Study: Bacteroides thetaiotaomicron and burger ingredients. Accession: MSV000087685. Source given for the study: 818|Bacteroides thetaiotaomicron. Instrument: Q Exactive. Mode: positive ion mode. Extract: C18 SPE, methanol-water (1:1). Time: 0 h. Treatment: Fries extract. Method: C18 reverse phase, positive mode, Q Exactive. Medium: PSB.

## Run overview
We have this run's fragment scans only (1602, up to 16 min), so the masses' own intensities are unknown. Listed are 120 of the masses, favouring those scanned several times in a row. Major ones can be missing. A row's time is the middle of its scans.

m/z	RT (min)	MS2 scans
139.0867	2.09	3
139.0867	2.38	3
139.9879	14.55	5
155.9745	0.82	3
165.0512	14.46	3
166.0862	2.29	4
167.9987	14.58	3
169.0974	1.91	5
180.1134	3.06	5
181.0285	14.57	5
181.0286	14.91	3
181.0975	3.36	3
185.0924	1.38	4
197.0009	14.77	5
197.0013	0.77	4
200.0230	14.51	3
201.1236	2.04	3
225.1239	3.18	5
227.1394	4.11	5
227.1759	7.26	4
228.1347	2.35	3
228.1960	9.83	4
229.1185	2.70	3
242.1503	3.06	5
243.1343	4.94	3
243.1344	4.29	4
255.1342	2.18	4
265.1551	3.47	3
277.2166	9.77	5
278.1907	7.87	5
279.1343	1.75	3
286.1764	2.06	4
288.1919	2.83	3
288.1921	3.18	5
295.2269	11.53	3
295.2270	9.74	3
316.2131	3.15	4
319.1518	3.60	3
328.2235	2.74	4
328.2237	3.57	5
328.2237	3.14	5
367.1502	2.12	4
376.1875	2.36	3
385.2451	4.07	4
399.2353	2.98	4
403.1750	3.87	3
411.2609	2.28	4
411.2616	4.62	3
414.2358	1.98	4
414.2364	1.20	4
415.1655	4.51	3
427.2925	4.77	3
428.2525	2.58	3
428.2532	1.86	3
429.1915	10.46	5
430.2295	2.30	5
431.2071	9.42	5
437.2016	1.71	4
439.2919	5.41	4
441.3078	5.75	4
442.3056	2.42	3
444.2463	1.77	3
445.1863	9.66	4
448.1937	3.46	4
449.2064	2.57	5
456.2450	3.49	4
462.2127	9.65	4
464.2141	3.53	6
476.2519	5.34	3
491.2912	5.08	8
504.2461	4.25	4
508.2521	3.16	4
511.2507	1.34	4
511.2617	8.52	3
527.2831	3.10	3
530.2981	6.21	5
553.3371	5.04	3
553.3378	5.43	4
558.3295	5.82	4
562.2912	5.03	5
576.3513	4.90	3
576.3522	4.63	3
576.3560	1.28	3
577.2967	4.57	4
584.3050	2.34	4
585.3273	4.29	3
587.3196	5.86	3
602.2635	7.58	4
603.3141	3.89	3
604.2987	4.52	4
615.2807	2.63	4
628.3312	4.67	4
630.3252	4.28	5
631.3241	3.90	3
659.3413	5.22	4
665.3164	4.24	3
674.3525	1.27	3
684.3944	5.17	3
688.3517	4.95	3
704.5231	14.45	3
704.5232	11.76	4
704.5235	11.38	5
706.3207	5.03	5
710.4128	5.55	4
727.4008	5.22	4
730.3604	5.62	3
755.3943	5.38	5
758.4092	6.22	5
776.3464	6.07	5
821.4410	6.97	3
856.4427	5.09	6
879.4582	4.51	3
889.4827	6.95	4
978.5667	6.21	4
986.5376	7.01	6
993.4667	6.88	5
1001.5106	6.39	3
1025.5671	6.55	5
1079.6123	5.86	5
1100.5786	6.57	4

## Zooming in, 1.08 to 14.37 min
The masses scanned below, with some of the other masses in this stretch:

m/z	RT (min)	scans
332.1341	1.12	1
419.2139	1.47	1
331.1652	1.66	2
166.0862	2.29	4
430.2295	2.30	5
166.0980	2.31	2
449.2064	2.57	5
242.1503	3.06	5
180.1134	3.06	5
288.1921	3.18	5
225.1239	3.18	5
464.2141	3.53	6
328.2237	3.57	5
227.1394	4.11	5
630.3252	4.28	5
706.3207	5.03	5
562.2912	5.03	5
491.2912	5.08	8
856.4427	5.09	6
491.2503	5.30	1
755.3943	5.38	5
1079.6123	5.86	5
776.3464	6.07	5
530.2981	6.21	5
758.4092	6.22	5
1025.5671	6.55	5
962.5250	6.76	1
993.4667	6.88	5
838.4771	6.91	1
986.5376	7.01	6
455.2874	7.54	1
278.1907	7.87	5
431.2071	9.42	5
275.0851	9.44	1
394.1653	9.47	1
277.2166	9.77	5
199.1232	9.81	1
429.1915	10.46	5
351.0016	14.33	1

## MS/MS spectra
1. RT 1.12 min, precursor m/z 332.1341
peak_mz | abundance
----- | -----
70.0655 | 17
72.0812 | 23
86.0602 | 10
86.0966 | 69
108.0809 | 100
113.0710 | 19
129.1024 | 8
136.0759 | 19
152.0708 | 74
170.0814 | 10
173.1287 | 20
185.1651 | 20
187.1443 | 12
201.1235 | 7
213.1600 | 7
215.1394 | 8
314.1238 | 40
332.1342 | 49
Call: Tentatively Pyridoxine + O-Hex, Cc1ncc(COC2OC(CO)C(O)C(O)C2O)c(CO)c1O or a related isomer (C14H21NO8, [M+H]+). This scan alone may not settle the call.
Candidates for C14H21NO8 [M+H]+, with the chance of each:
  0.18 Pyridoxine + O-Hex, Cc1ncc(COC2OC(CO)C(O)C(O)C2O)c(CO)c1O
  0.04 Cc1ncc(COCC2OC(O)C(O)C(O)C2O)c(CO)c1O
  0.03 Cc1ncc(COC2(CO)OC(CO)C(O)C2O)c(CO)c1O
  0.75 something else
Fragment ions:
  m/z 332.1342 C14H22NO8+ precursor
  m/z 314.1238 C14H20NO7+
  m/z 170.0814 C8H12NO3+
  m/z 152.0708 C8H10NO2+
  m/z 136.0759 C8H10NO+
  m/z 108.0809 C7H10N+
  m/z 86.0966 C5H12N+
  m/z 86.0602 C4H8NO+
  m/z 72.0812 C4H10N+
  m/z 70.0655 C4H8N+

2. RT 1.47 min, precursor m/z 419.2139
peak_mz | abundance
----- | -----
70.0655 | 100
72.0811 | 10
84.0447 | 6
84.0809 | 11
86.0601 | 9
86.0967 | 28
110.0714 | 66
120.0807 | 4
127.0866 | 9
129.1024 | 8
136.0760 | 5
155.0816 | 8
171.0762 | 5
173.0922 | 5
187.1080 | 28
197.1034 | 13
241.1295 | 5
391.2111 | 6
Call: Ion formula probably C17H31N4O8+. This scan alone may not settle the call.
Fragment ions:
  m/z 197.1034 C8H13N4O2+
  m/z 187.1080 C8H15N2O3+
  m/z 173.0922 C7H13N2O3+
  m/z 171.0762 C7H11N2O3+
  m/z 155.0816 C7H11N2O2+
  m/z 136.0760 C8H10NO+
  m/z 129.1024 C6H13N2O+
  m/z 127.0866 C6H11N2O+
  m/z 120.0807 C8H10N+
  m/z 110.0714 C5H8N3+
  m/z 86.0967 C5H12N+
  m/z 86.0601 C4H8NO+
  m/z 84.0809 C5H10N+
  m/z 84.0447 C4H6NO+
  m/z 72.0811 C4H10N+
  m/z 70.0655 C4H8N+

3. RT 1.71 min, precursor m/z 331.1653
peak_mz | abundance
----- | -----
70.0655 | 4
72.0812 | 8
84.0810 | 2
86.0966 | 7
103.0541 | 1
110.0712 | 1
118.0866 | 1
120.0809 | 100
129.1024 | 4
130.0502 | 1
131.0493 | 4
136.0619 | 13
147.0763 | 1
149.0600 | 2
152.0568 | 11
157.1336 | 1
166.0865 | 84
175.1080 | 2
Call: The ion is C18H23N2O4+.
Fragment ions:
  m/z 166.0865 C9H12NO2+
  m/z 129.1024 C6H13N2O+
  m/z 120.0809 C8H10N+
  m/z 86.0966 C5H12N+
  m/z 72.0812 C4H10N+

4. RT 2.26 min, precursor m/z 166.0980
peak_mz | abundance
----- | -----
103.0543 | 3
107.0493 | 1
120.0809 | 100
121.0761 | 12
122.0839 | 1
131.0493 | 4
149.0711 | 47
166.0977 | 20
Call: Ion formula probably C8H12N3O+. This ion alone may not settle the call.

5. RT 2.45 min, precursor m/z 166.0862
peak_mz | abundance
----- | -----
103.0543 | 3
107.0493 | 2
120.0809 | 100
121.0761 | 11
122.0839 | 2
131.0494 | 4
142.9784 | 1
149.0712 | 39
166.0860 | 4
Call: Likely Phenylalanine, NC(Cc1ccccc1)C(=O)O (C9H11NO2, [M+H]+). Class: Carboxylic acids and derivatives.
Candidates for C9H11NO2 [M+H]+, with the chance of each:
  0.87 Phenylalanine, NC(Cc1ccccc1)C(=O)O
  0.13 something else
Fragment ions:
  m/z 166.0860 C9H12NO2+ precursor
  m/z 120.0809 C8H10N+ phenylalanine immonium

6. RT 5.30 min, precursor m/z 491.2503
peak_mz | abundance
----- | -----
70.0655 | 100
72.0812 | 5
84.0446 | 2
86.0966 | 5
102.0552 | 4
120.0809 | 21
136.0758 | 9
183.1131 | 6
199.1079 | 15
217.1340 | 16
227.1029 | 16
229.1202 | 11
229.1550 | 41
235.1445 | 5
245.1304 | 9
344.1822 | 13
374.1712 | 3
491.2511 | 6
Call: Ion formula probably C24H35N4O7+. This scan alone may not settle the call.
Fragment ions:
  m/z 491.2511 C24H35N4O7+ precursor
  m/z 344.1822 C15H26N3O6+
  m/z 235.1445 C13H19N2O2+
  m/z 229.1550 C11H21N2O3+
  m/z 227.1029 C10H15N2O4+
  m/z 217.1340 C13H17N2O+
  m/z 199.1079 C9H15N2O3+
  m/z 183.1131 C9H15N2O2+
  m/z 136.0758 C8H10NO+
  m/z 120.0809 C8H10N+
  m/z 86.0966 C5H12N+
  m/z 72.0812 C4H10N+
  m/z 70.0655 C4H8N+

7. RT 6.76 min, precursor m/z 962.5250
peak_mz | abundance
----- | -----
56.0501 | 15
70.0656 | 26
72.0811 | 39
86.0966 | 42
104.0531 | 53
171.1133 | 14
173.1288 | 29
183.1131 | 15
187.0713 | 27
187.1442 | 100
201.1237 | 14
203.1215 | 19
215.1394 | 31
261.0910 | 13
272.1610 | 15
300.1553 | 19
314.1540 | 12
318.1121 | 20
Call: Likely formula C42H75N9O14S ([M+H]+, ion C42H76N9O14S+).
Fragment ions:
  m/z 215.1394 C10H19N2O3+
  m/z 203.1215 C9H19N2OS+
  m/z 201.1237 C9H17N2O3+
  m/z 187.1442 C9H19N2O2+
  m/z 187.0713 C7H11N2O4+
  m/z 173.1288 C8H17N2O2+
  m/z 171.1133 C8H15N2O2+
  m/z 104.0531 C4H10NS+
  m/z 86.0966 C5H12N+
  m/z 72.0811 C4H10N+
  m/z 70.0656 C4H8N+
  m/z 56.0501 C3H6N+

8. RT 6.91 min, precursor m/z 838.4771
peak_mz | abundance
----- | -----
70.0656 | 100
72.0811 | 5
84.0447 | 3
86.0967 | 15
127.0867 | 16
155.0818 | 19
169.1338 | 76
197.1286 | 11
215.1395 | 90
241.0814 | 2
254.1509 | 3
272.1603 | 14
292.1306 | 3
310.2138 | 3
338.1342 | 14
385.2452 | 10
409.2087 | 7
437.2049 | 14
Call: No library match. No formula scored well. Low-mass fragments fit 169.1338 C9H17N2O+, 155.0818 C7H11N2O2+, 127.0867 C6H11N2O+, 86.0967 C5H12N+, 70.0656 C4H8N+.

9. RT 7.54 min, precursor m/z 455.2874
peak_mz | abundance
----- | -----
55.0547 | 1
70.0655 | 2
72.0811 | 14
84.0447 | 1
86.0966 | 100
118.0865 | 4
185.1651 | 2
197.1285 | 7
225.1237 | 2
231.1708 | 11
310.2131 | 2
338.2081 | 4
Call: Likely formula C22H38N4O6 ([M+H]+, ion C22H39N4O6+).
Fragment ions:
  m/z 338.2081 C17H28N3O4+
  m/z 231.1708 C11H23N2O3+
  m/z 197.1285 C10H17N2O2+
  m/z 118.0865 C5H12NO2+
  m/z 86.0966 C5H12N+
  m/z 72.0811 C4H10N+

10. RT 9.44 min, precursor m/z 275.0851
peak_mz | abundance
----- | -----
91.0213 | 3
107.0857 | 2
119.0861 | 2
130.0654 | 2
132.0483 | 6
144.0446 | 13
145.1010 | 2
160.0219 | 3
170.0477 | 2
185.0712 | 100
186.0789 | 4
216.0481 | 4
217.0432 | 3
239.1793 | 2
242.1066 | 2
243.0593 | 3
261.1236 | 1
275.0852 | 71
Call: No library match. Ranked ion formulas (unconfirmed): C14H15N2O2S+, score 0.90. Assuming C14H15N2O2S+: fragment formulas: 216.0481 C12H10NOS+, 185.0712 C11H9N2O+, 144.0446 C9H6NO+, 132.0483 C5H10NOS+.

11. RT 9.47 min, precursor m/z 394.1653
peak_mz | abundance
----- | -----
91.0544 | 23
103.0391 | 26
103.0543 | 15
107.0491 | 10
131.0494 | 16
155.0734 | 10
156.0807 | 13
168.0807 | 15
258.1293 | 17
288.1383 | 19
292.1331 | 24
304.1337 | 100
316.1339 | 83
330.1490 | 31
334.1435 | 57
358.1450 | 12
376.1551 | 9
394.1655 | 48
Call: Likely formula C23H23NO5 ([M+H]+, ion C23H24NO5+).
Fragment ions:
  m/z 394.1655 C23H24NO5+ precursor
  m/z 376.1551 C23H22NO4+
  m/z 358.1450 C23H20NO3+
  m/z 334.1435 C21H20NO3+
  m/z 330.1490 C22H20NO2+
  m/z 316.1339 C21H18NO2+
  m/z 304.1337 C20H18NO2+
  m/z 292.1331 C19H18NO2+
  m/z 288.1383 C20H18NO+
  m/z 168.0807 C12H10N+
  m/z 156.0807 C11H10N+
  m/z 131.0494 C9H7O+
  m/z 107.0491 C7H7O+
  m/z 103.0543 C8H7+
  m/z 103.0391 C4H7O3+
  m/z 91.0544 C7H7+

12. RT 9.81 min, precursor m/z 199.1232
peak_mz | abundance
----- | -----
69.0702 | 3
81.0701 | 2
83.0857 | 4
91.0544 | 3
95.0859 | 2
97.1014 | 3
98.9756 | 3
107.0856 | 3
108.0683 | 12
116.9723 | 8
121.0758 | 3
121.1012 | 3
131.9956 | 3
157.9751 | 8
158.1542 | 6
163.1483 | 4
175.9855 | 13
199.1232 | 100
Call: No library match. No formula scored well. Losses from the precursor: C6H6 to 121.0758. Low-mass fragments fit 163.1483 C12H19+, 121.1012 C9H13+, 121.0758 C7H9N2+, 107.0856 C8H11+, 97.1014 C7H13+, 91.0544 C7H7+, 83.0857 C6H11+, 81.0701 C6H9+, 69.0702 C5H9+.

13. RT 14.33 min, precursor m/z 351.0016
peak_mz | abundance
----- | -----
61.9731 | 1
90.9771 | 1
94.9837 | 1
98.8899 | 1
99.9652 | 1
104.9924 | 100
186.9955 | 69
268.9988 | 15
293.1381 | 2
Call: Probably not a sample metabolite as such: salt cluster ion, C8H12O8Na5+.

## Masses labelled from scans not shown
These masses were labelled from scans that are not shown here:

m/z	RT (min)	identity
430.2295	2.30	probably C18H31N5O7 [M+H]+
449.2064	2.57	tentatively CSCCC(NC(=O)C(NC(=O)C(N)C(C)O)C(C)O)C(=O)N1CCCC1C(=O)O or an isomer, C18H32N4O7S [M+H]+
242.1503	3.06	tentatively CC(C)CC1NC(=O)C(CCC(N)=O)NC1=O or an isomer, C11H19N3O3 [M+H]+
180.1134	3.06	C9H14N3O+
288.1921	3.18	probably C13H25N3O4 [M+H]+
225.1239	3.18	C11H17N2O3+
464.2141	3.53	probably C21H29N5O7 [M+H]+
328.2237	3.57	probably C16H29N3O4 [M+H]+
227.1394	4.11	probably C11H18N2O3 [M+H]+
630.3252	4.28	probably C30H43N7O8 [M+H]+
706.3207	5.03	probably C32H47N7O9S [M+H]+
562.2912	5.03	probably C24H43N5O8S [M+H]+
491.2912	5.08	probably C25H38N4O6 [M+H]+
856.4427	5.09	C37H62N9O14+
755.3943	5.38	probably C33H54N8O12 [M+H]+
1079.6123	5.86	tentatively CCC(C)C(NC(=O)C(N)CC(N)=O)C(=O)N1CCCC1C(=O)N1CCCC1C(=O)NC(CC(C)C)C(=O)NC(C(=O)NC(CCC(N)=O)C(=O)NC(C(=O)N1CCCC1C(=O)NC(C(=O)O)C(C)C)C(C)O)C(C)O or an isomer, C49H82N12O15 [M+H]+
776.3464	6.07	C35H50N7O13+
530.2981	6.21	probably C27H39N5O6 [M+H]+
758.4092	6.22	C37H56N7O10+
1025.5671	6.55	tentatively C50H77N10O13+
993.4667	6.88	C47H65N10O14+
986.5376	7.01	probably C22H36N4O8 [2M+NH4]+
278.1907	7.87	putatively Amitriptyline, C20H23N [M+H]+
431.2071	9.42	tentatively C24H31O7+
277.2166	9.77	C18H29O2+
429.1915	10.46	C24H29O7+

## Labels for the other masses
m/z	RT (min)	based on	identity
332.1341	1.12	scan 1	tentatively Pyridoxine + O-Hex or an isomer, C14H21NO8 [M+H]+
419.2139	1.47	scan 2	tentatively C17H31N4O8+
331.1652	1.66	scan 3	C18H23N2O4+
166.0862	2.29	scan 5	likely Phenylalanine, C9H11NO2 [M+H]+
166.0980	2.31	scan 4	tentatively C8H12N3O+
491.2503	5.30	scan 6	tentatively C24H35N4O7+
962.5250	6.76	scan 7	probably C42H75N9O14S [M+H]+
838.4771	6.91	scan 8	not assigned
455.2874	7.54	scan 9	probably C22H38N4O6 [M+H]+
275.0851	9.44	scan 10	not assigned
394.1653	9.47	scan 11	probably C23H23NO5 [M+H]+
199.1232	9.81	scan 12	not assigned
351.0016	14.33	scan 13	probably a salt cluster ion